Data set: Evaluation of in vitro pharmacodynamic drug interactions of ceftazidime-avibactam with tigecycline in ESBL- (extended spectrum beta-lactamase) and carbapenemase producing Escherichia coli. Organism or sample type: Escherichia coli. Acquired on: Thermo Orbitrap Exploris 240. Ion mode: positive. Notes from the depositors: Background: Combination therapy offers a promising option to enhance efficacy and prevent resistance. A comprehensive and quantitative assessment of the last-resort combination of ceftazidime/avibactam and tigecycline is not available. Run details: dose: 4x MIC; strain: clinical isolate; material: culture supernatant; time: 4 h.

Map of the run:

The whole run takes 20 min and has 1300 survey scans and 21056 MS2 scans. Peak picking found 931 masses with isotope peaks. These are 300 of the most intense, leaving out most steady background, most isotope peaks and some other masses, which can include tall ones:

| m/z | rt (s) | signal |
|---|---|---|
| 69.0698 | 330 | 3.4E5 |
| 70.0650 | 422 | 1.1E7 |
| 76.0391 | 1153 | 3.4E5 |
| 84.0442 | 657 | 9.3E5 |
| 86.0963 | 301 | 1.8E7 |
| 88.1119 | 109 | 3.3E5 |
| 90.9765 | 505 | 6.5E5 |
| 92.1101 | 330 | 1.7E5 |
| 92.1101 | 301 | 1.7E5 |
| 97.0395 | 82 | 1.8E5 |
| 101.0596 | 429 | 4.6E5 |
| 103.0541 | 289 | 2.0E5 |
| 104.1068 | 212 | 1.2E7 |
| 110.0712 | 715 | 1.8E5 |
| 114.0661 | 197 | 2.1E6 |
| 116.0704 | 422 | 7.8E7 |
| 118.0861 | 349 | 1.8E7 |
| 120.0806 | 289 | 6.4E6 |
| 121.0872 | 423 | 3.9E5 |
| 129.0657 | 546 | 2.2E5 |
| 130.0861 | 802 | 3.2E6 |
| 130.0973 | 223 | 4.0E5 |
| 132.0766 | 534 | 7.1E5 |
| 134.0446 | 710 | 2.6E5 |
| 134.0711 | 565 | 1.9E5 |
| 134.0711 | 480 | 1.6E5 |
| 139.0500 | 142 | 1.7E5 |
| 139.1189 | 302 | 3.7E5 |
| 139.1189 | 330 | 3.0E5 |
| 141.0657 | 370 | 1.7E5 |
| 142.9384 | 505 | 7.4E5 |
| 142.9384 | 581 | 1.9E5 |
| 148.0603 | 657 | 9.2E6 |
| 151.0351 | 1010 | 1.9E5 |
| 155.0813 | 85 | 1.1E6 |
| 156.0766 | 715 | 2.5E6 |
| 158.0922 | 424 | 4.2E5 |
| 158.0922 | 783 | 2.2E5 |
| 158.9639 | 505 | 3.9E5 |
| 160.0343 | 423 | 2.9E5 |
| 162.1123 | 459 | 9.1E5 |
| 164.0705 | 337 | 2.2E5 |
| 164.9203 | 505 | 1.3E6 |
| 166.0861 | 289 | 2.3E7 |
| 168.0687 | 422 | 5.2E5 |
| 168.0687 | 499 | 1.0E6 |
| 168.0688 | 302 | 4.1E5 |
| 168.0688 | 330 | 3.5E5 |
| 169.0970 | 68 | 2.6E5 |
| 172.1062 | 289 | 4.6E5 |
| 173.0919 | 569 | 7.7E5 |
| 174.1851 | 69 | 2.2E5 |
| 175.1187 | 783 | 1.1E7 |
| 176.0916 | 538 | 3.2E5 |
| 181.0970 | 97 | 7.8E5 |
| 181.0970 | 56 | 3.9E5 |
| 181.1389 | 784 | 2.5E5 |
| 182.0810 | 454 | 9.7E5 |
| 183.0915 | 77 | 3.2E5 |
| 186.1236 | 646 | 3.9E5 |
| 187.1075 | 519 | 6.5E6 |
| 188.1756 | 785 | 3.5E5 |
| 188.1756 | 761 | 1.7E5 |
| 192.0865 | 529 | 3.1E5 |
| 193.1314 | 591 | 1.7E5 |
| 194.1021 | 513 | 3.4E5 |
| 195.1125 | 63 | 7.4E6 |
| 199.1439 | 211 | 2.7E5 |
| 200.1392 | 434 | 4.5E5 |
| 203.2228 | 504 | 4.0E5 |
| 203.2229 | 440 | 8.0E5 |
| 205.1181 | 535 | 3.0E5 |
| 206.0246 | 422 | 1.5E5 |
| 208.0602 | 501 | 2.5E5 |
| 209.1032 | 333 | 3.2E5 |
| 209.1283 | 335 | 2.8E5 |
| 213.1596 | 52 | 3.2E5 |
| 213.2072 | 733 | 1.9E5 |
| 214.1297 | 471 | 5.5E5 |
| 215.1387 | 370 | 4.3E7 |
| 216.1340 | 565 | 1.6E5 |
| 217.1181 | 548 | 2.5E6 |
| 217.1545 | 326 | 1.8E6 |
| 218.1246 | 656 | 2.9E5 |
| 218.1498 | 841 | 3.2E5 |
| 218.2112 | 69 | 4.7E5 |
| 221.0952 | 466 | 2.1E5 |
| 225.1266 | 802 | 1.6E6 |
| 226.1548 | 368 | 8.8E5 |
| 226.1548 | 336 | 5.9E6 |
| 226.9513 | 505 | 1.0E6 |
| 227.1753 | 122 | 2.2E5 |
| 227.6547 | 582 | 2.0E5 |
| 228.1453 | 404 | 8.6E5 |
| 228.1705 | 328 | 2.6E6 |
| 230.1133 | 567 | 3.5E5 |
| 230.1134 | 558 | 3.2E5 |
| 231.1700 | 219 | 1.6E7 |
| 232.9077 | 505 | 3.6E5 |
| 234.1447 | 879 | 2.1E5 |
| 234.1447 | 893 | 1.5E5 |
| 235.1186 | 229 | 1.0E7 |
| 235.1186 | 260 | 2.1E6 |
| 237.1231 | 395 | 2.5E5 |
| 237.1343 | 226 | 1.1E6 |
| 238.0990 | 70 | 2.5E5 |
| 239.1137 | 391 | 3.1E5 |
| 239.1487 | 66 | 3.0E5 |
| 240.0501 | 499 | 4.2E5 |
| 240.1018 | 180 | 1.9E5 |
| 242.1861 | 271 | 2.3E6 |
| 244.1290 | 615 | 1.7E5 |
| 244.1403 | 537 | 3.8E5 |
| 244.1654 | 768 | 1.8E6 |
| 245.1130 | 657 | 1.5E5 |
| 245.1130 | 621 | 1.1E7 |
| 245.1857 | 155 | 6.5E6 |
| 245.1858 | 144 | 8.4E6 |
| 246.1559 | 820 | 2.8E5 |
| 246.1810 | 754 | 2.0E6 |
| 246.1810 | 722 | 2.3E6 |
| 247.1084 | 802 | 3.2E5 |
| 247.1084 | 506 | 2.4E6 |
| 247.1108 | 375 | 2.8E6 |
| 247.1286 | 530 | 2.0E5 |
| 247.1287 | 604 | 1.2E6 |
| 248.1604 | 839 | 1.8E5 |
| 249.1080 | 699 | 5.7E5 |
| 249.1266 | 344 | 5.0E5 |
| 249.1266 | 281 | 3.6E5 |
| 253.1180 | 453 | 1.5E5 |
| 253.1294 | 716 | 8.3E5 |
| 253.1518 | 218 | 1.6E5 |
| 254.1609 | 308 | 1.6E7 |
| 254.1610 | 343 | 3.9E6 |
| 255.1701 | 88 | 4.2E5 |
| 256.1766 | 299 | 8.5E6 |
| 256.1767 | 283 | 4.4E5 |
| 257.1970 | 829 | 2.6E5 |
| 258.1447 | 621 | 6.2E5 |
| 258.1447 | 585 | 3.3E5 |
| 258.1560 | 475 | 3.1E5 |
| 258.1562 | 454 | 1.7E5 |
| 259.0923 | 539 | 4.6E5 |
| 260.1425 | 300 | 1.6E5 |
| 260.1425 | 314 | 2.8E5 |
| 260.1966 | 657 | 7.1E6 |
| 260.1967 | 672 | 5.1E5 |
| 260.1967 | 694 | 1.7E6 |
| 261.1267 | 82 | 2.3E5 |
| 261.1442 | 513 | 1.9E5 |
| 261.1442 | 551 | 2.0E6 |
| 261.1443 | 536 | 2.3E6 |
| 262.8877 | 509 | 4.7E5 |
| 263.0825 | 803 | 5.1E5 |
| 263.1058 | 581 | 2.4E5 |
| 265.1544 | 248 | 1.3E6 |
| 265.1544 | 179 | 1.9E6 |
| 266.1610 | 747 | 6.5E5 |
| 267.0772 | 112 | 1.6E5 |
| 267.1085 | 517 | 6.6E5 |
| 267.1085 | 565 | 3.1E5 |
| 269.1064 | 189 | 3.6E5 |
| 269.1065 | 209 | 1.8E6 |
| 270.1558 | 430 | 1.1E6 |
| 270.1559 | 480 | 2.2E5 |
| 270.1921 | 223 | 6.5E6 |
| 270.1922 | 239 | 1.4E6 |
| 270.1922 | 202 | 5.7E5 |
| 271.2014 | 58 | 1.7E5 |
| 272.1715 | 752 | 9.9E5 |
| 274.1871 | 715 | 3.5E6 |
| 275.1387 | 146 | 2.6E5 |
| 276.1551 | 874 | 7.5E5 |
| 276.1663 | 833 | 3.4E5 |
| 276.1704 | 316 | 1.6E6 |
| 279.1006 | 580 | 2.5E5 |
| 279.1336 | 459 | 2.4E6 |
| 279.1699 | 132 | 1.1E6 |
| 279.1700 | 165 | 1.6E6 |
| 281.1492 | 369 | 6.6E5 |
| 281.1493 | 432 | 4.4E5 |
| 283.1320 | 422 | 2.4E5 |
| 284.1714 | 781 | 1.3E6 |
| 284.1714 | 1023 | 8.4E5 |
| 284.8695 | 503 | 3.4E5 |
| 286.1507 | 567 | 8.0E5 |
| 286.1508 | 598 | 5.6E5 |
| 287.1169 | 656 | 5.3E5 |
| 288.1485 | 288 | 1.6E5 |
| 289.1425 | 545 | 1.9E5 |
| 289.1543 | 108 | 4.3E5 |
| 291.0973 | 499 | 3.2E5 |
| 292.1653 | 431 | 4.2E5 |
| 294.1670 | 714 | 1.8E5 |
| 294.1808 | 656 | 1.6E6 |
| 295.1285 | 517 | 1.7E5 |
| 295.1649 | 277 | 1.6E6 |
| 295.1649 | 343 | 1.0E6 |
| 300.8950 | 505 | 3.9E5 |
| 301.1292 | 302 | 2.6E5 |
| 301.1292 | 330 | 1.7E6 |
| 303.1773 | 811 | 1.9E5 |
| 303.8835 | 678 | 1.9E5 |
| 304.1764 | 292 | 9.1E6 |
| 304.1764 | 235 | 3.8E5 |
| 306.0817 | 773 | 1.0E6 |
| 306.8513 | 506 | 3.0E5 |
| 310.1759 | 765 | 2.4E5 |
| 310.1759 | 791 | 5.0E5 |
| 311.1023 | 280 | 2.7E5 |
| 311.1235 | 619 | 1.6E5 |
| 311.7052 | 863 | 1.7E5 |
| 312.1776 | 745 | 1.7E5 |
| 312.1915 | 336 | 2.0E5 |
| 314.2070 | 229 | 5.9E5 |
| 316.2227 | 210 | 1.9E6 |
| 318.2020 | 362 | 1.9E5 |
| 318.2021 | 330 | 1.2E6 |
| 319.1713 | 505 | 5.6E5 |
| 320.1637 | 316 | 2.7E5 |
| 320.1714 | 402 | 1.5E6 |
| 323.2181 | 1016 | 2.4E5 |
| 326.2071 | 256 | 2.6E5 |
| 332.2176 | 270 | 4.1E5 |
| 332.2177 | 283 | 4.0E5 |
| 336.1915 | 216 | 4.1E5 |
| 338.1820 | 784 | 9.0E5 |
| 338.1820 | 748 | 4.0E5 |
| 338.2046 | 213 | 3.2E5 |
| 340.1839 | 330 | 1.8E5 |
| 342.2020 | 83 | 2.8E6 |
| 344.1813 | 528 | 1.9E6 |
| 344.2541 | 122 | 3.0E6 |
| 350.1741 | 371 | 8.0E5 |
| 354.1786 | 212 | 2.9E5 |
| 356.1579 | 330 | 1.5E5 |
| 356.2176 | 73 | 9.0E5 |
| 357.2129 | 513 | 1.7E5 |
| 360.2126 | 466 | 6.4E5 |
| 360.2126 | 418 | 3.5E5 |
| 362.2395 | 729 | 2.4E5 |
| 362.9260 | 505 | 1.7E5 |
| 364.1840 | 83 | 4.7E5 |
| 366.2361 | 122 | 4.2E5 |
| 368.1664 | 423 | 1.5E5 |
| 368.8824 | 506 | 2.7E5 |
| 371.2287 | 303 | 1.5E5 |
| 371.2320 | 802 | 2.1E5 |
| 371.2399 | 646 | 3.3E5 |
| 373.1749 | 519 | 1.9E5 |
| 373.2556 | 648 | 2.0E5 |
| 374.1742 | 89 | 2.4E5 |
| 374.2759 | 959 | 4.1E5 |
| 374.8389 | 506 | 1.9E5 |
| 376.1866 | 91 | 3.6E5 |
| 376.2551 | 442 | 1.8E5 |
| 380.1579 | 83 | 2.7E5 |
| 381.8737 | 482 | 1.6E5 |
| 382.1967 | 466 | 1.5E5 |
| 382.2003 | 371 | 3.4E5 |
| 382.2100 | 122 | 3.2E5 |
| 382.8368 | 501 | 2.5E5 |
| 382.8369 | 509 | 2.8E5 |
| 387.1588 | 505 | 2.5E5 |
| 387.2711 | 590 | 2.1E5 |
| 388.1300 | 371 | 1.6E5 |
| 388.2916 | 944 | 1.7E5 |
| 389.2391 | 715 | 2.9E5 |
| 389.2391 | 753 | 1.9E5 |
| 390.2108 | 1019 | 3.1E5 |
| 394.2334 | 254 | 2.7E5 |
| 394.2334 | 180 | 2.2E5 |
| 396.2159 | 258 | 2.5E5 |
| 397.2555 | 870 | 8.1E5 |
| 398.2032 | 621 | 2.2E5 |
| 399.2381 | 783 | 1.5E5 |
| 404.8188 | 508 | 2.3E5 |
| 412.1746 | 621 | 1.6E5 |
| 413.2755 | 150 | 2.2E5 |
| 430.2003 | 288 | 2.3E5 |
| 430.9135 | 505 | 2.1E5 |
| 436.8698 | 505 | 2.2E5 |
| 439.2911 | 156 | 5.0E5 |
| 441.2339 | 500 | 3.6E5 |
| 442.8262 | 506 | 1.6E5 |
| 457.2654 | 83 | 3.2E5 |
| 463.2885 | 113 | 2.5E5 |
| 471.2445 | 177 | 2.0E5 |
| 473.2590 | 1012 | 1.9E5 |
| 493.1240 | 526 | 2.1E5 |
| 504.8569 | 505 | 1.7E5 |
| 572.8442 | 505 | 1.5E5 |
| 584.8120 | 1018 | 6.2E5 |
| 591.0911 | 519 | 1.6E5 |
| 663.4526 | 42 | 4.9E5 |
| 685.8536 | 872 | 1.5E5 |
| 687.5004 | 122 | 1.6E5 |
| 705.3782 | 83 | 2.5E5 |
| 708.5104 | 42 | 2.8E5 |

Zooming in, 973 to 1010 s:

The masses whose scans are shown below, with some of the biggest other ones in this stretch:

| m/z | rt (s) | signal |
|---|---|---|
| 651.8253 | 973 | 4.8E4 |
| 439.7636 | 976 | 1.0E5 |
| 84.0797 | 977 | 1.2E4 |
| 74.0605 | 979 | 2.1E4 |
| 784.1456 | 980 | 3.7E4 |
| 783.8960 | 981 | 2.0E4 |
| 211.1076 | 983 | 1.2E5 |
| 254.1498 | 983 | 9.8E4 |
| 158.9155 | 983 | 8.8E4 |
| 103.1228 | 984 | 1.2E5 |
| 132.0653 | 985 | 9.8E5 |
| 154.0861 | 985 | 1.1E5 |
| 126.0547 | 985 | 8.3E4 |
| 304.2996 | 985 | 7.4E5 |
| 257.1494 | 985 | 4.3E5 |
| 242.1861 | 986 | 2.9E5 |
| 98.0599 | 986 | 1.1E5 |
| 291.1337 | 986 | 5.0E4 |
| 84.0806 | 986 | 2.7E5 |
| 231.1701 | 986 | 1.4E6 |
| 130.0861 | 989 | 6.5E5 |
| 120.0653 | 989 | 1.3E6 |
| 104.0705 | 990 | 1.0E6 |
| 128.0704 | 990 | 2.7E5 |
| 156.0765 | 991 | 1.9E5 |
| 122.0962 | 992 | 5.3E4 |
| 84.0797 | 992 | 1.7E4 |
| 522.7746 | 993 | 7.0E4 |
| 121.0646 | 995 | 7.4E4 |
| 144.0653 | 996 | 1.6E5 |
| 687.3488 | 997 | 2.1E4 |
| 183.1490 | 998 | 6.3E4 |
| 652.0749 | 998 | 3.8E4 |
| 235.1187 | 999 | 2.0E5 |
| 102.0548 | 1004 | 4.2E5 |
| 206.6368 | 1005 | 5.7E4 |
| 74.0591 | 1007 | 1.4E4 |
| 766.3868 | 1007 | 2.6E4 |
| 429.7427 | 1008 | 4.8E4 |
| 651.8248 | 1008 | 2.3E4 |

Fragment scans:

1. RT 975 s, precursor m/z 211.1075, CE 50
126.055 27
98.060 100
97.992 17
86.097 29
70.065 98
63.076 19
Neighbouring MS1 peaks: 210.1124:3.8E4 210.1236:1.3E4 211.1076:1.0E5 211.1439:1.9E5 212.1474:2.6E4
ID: Composition C10H15N2O3+; not identified further. Confidence 0.99.
Candidates for C10H14N2O3 [M+H]+, with the chance of each:
- 0.11 Cyclic-Pro-hyp, O=C1C2CC(O)CN2C(=O)C2CCCN12
- 0.89 none of these
Peak assignments:
- 70.065: C4H8N+
- 86.097: C5H12N+
- 98.060: C5H8NO+
- 126.055: C6H8NO2+ (C4H7NO lost)

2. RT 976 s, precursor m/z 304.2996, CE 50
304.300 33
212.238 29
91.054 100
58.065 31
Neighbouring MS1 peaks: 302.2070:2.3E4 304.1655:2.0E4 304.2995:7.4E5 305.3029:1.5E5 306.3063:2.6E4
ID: [M]+ of C21H38N: Benzododecinium, CCCCCCCCCCCC[N+](C)(C)Cc1ccccc1, or an isomer much like it. Confidence 0.97.
Peak assignments:
- 58.065: C3H8N+
- 91.054: C7H7+
- 212.238: C14H30N+ (C7H8 lost)
- 304.300: C21H38N+ precursor

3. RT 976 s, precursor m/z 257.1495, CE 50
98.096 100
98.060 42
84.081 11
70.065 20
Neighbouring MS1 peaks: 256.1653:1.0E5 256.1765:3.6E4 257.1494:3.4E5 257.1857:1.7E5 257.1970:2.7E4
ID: Composition C12H21N2O4+; not identified further. Confidence 0.90.
Peak assignments:
- 70.065: C4H8N+
- 84.081: C5H10N+
- 98.060: C5H8NO+
- 98.096: C6H12N+

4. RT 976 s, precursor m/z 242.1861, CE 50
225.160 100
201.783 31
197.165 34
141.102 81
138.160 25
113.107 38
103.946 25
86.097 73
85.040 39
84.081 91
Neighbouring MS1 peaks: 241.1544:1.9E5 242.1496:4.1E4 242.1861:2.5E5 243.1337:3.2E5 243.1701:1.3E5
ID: Ion C12H24N3O2+, likely [M+H]+ of C12H23N3O2; structure open. Confidence 0.72.
Candidates for C12H23N3O2 [M+H]+, with the chance of each:
- 0.34 3-(4-aminobutyl)-6-(2-methylpropyl)piperazine-2,5-dione, CC(C)CC1NC(=O)C(CCCCN)NC1=O
- 0.12 3-(4-aminobutyl)-6-[(2S)-butan-2-yl]piperazine-2,5-dione, CCC(C)C1NC(=O)C(CCCCN)NC1=O (in silico)
- 0.54 none of these
Peak assignments:
- 84.081: C5H10N+
- 85.040: C3H5N2O+
- 86.097: C5H12N+
- 113.107: C6H13N2+
- 141.102: C7H13N2O+
- 197.165: C11H21N2O+ (CH3NO lost)
- 225.160: C12H21N2O2+ (NH3 lost)

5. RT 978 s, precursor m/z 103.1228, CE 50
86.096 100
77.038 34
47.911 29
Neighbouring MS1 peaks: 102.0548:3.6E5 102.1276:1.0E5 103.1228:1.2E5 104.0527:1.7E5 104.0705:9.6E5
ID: Ion C5H15N2+, likely [M+H]+ of C5H14N2; structure open. Confidence 0.96.
Candidates for C5H14N2 [M+H]+, with the chance of each:
- 0.13 Cadaverine, NCCCCCN
- 0.87 none of these
Peak assignments:
- 86.096: C5H12N+ (NH3 lost)

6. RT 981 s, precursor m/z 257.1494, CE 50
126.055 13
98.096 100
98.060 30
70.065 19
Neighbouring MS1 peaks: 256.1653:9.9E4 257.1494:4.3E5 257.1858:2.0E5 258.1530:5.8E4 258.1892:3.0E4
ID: Ion C12H21N2O4+, likely [M+H]+ of C12H20N2O4; structure open. Confidence 0.76. Likely class: Carboxylic acids and derivatives.
Candidates for C12H20N2O4 [M+H]+, with the chance of each:
- 0.10 CCC(C)C(NC(=O)CN1CCCC1=O)C(=O)O
- 0.06 CC(C)CC(NC(=O)C1CCCN1C=O)C(=O)O (in silico)
- 0.05 CCC(C)C(NC(=O)C1CCCN1C=O)C(=O)O (in silico)
- 0.03 CC(C)CC(NC(=O)CN1CCCC1=O)C(=O)O
- 0.76 none of these
Peak assignments:
- 70.065: C4H8N+
- 98.060: C5H8NO+
- 98.096: C6H12N+
- 126.055: C6H8NO2+

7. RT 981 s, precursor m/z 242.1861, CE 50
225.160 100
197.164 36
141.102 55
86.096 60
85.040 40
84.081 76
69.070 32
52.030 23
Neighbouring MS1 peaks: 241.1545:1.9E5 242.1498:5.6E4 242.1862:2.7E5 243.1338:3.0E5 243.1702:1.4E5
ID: Ion C12H24N3O2+, likely [M+H]+ of C12H23N3O2; structure open. Confidence 0.73.
Candidates for C12H23N3O2 [M+H]+, with the chance of each:
- 0.34 3-(4-aminobutyl)-6-(2-methylpropyl)piperazine-2,5-dione, CC(C)CC1NC(=O)C(CCCCN)NC1=O
- 0.12 3-(4-aminobutyl)-6-[(2S)-butan-2-yl]piperazine-2,5-dione, CCC(C)C1NC(=O)C(CCCCN)NC1=O (in silico)
- 0.54 none of these
Peak assignments:
- 69.070: C5H9+
- 84.081: C5H10N+
- 85.040: C3H5N2O+
- 86.096: C5H12N+
- 141.102: C7H13N2O+
- 197.164: C11H21N2O+ (CH3NO lost)
- 225.160: C12H21N2O2+ (NH3 lost)

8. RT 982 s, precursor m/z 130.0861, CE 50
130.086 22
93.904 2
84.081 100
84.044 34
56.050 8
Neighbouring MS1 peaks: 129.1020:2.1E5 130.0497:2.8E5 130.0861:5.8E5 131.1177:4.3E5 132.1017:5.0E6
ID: [M+H]+ of C6H11NO2; best candidate, uncertain: Pipecolic acid, O=C(O)C1CCCCN1. Confidence 0.70.
Candidates for C6H11NO2 [M+H]+, with the chance of each:
- 0.70 Pipecolic acid, O=C(O)C1CCCCN1
- 0.30 none of these
Peak assignments:
- 56.050: C3H6N+ (C3H6O2 lost)
- 84.044: C4H6NO+ (C2H6O lost)
- 84.081: C5H10N+ (CH2O2 lost)
- 130.086: C6H12NO2+ precursor

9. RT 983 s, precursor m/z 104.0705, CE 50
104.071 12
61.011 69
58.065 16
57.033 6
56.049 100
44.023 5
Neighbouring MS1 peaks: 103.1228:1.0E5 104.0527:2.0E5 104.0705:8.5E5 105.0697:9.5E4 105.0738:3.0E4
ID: Ion C4H10NO2+, likely [M+H]+ of C4H9NO2; structure open. Confidence 0.86.
Candidates for C4H9NO2 [M+H]+, with the chance of each:
- 0.11 (3-aminooxetan-3-yl)methanol, NC1(CO)COC1
- 0.89 none of these
Peak assignments:
- 56.049: C3H6N+ (CH4O2 lost)
- 57.033: C3H5O+ (CH5NO lost)
- 58.065: C3H8N+ (CH2O2 lost)
- 104.071: C4H10NO2+ precursor

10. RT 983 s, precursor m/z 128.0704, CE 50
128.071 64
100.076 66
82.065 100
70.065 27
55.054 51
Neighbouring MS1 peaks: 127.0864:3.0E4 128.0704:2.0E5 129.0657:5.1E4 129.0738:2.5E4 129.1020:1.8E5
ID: Ion C6H10NO2+, likely [M+H]+ of C6H9NO2; structure open. Confidence 0.85.
Peak assignments:
- 55.054: C4H7+ (C2H3NO2 lost)
- 70.065: C4H8N+ (C2H2O2 lost)
- 82.065: C5H8N+ (CH2O2 lost)
- 100.076: C5H10NO+ (CO lost)
- 128.071: C6H10NO2+ precursor

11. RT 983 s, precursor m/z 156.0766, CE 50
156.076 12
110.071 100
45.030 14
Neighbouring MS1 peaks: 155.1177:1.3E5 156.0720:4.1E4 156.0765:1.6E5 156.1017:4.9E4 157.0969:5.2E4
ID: Ion C6H10N3O2+, likely [M+H]+ of C6H9N3O2; structure open. This scan alone may not settle the call. Confidence 0.71.
Candidates for C6H9N3O2 [M+H]+, with the chance of each:
- 0.23 histidine, NC(Cc1c[nH]cn1)C(=O)O
- 0.77 none of these
Peak assignments:
- 110.071: C5H8N3+ (CH2O2 lost)
- 156.076: C6H10N3O2+ precursor

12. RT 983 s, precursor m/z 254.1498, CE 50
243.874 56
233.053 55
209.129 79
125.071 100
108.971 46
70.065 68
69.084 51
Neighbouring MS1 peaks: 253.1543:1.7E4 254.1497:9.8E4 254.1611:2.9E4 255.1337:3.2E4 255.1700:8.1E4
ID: Composition C12H20N3O3+; not identified further. This scan alone may not settle the call. Confidence 0.90.
Peak assignments:
- 70.065: C4H8N+
- 125.071: C6H9N2O+
- 209.129: C11H17N2O2+ (CH3NO lost)

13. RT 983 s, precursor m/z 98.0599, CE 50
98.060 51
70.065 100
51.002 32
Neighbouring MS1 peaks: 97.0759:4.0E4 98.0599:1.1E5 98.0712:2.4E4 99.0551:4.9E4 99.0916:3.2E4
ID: Composition C5H8NO+; not identified further. This scan alone may not settle the call. Confidence 0.98.
Peak assignments:
- 70.065: C4H8N+ (CO lost)
- 98.060: C5H8NO+ precursor

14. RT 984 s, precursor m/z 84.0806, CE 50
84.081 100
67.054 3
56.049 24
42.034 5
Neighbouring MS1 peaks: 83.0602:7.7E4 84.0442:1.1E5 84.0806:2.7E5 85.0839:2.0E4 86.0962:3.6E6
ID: Ion C5H10N+, likely [M+H]+ of C5H9N; structure open. Confidence 0.88.
Candidates for C5H11NO [M+H-H2O]+, with the chance of each:
- 0.19 Prolinol, OCC1CCCN1
- 0.81 none of these
Peak assignments:
- 42.034: C2H4N+ (C3H6 lost)
- 56.049: C3H6N+ (C2H4 lost)
- 67.054: C5H7+ (NH3 lost)
- 84.081: C5H10N+ precursor

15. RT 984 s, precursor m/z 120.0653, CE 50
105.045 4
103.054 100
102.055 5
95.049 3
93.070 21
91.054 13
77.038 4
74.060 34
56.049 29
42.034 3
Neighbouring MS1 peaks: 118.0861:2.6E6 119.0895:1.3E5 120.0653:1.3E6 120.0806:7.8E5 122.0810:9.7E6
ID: Composition C4H10NO3+; not identified further.

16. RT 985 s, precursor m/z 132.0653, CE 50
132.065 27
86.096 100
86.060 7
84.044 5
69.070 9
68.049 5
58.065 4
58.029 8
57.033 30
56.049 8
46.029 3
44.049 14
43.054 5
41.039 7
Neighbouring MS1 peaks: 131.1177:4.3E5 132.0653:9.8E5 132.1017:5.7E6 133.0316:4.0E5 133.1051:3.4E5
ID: Composition C5H10NO3+; not identified further. Some main peaks are unassigned, so the spectrum may be mixed. The spectrum may be mixed.

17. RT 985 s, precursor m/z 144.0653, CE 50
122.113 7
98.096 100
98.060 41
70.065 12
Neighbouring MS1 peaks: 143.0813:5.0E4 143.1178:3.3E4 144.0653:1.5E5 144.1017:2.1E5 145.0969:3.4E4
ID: Ion C6H10NO3+, likely [M+H]+ of C6H9NO3; structure open. Some main peaks are unassigned, so the spectrum may be mixed. The spectrum may be mixed.

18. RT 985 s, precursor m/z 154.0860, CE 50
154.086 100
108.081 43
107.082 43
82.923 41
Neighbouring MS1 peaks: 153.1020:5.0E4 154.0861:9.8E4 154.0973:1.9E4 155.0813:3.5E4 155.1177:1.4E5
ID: Composition C8H12NO2+; not identified further.

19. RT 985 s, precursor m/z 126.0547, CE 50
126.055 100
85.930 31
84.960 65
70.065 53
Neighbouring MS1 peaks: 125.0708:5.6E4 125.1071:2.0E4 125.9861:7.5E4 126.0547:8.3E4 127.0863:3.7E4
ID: Composition C6H8NO2+; not identified further. May be an in-source fragment. The spectrum may be mixed.

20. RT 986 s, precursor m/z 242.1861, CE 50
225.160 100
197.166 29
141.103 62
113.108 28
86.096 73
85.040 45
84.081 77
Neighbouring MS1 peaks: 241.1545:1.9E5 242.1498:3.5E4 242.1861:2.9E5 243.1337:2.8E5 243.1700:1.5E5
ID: Ion C12H24N3O2+, likely [M+H]+ of C12H23N3O2; structure open. Confidence 0.74.
Candidates for C12H23N3O2 [M+H]+, with the chance of each:
- 0.34 3-(4-aminobutyl)-6-(2-methylpropyl)piperazine-2,5-dione, CC(C)CC1NC(=O)C(CCCCN)NC1=O
- 0.12 3-(4-aminobutyl)-6-[(2S)-butan-2-yl]piperazine-2,5-dione, CCC(C)C1NC(=O)C(CCCCN)NC1=O (in silico)
- 0.54 none of these
Peak assignments:
- 84.081: C5H10N+
- 85.040: C3H5N2O+
- 86.096: C5H12N+
- 113.108: C6H13N2+
- 141.103: C7H13N2O+
- 197.166: C11H21N2O+ (CH3NO lost)
- 225.160: C12H21N2O2+ (NH3 lost)

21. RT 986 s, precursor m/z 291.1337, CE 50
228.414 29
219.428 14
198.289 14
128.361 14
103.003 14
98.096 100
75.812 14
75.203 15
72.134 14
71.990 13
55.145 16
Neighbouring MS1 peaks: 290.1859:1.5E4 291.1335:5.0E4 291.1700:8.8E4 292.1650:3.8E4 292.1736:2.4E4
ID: Composition C15H19N2O4+; not identified further. This scan alone may not settle the call. Some main peaks are unassigned, so the spectrum may be mixed. The spectrum may be mixed.

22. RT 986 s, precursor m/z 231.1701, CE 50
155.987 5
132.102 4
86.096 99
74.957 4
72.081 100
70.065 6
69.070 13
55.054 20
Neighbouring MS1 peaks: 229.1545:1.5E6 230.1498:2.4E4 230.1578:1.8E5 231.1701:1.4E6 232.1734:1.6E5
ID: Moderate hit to ValylIsoleucine, CCC(C)C(NC(=O)C(N)C(C)C)C(=O)O; C11H22N2O3 as [M+H]+. The formula is firmer than the structure. Ambiguous: Leucylvaline (CC(C)CC(N)C(=O)NC(C(=O)O)C(C)C) fits too.
Peak assignments:
- 55.054: C4H7+
- 70.065: C4H8N+
- 72.081: C4H10N+
- 86.096: C5H12N+
- 132.102: C6H14NO2+ (C5H9NO lost)

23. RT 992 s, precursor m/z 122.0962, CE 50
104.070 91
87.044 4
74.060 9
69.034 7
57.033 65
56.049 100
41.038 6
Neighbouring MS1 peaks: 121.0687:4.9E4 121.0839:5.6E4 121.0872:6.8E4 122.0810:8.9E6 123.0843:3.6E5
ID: Composition C8H12N+; not identified further. The spectrum may be mixed.

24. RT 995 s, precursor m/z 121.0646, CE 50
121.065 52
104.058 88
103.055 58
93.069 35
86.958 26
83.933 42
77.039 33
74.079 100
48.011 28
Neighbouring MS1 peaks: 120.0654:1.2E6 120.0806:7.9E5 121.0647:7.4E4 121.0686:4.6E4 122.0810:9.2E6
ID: Composition C8H9O+; not identified further. The spectrum may be mixed.

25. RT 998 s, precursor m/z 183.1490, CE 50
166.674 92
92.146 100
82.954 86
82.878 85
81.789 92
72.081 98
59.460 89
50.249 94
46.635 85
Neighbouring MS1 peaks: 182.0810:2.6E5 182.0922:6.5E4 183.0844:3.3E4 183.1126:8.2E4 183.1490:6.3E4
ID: Ion formula probably C10H19N2O+. Some main peaks are unassigned, so the spectrum may be mixed. The spectrum may be mixed.

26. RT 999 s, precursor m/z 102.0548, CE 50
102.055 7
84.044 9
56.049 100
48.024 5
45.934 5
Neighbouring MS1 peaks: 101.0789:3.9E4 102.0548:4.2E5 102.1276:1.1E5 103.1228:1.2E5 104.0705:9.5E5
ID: Composition C4H8NO2+; not identified further. May be an in-source fragment. Confidence 1.00.
Peak assignments:
- 56.049: C3H6N+ (CH2O2 lost)
- 84.044: C4H6NO+ (H2O lost)
- 102.055: C4H8NO2+ precursor

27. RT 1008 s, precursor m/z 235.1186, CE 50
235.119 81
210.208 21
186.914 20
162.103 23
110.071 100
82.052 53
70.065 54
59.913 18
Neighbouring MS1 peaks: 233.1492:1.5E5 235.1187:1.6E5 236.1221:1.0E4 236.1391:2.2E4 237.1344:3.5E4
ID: Composition C11H15N4O2+; not identified further. Confidence 1.00. Likely class: Carboxylic acids and derivatives.
Peak assignments:
- 70.065: C4H8N+
- 110.071: C5H8N3+
- 162.103: C9H12N3+ (C2H3NO2 lost)
- 235.119: C11H15N4O2+ precursor

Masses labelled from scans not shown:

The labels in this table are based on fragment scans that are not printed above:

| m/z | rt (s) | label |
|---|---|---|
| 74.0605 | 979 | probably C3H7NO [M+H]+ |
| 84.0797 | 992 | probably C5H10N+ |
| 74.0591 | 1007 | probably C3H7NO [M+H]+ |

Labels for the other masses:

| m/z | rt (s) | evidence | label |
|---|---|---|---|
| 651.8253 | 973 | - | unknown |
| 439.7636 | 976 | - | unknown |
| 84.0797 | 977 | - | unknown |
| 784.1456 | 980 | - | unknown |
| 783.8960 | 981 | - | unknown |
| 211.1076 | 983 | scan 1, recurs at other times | C10H15N2O3+ (perhaps background, or a peak's tail) |
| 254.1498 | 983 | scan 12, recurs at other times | probably C12H20N3O3+ (perhaps background, or a peak's tail) |
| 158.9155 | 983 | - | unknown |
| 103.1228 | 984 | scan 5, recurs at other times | probably C5H14N2 [M+H]+ (perhaps background, or a peak's tail) |
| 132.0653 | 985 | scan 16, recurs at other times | probably C5H10NO3+ (the spectrum may be mixed) (perhaps background, or a peak's tail) |
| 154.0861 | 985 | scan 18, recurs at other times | probably C8H12NO2+ (perhaps background, or a peak's tail) |
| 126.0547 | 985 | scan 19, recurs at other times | probably C6H8NO2+ (the spectrum may be mixed) (perhaps background, or a peak's tail) |
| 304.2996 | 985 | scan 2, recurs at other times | Benzododecinium or an isomer, C21H38N [M]+, usually a lab contaminant (perhaps background, or a peak's tail) |
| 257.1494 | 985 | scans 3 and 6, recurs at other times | probably C12H20N2O4 [M+H]+ (perhaps background, or a peak's tail) |
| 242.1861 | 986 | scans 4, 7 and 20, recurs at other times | probably C12H23N3O2 [M+H]+ (perhaps background, or a peak's tail) |
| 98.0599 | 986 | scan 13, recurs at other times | probably C5H8NO+ (perhaps background, or a peak's tail) |
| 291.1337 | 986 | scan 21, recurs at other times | probably C15H19N2O4+ (the spectrum may be mixed) (perhaps background, or a peak's tail) |
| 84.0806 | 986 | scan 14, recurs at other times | probably C5H9N [M+H]+ (perhaps background, or a peak's tail) |
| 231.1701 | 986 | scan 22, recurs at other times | tentatively ValylIsoleucine or an isomer, C11H22N2O3 [M+H]+ (perhaps background, or a peak's tail) |
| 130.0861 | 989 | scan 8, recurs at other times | tentatively Pipecolic acid, C6H11NO2 [M+H]+ (perhaps background, or a peak's tail) |
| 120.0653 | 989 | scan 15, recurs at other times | probably C4H10NO3+ (perhaps background, or a peak's tail) |
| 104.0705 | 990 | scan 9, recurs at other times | probably C4H9NO2 [M+H]+ (perhaps background, or a peak's tail) |
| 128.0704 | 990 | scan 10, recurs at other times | probably C6H9NO2 [M+H]+ (perhaps background, or a peak's tail) |
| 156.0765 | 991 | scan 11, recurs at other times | probably C6H9N3O2 [M+H]+ (perhaps background, or a peak's tail) |
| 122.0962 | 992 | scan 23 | probably C8H12N+ (the spectrum may be mixed) |
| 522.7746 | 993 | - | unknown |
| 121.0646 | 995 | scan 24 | probably C8H9O+ (the spectrum may be mixed) |
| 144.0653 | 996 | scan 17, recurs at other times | probably C6H9NO3 [M+H]+ (the spectrum may be mixed) (perhaps background, or a peak's tail) |
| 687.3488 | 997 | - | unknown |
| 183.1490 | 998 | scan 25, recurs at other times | tentatively C10H19N2O+ (the spectrum may be mixed) (perhaps background, or a peak's tail) |
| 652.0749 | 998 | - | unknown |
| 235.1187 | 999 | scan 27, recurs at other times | C11H15N4O2+ (perhaps background, or a peak's tail) |
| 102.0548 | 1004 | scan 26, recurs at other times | C4H8NO2+ (perhaps background, or a peak's tail) |
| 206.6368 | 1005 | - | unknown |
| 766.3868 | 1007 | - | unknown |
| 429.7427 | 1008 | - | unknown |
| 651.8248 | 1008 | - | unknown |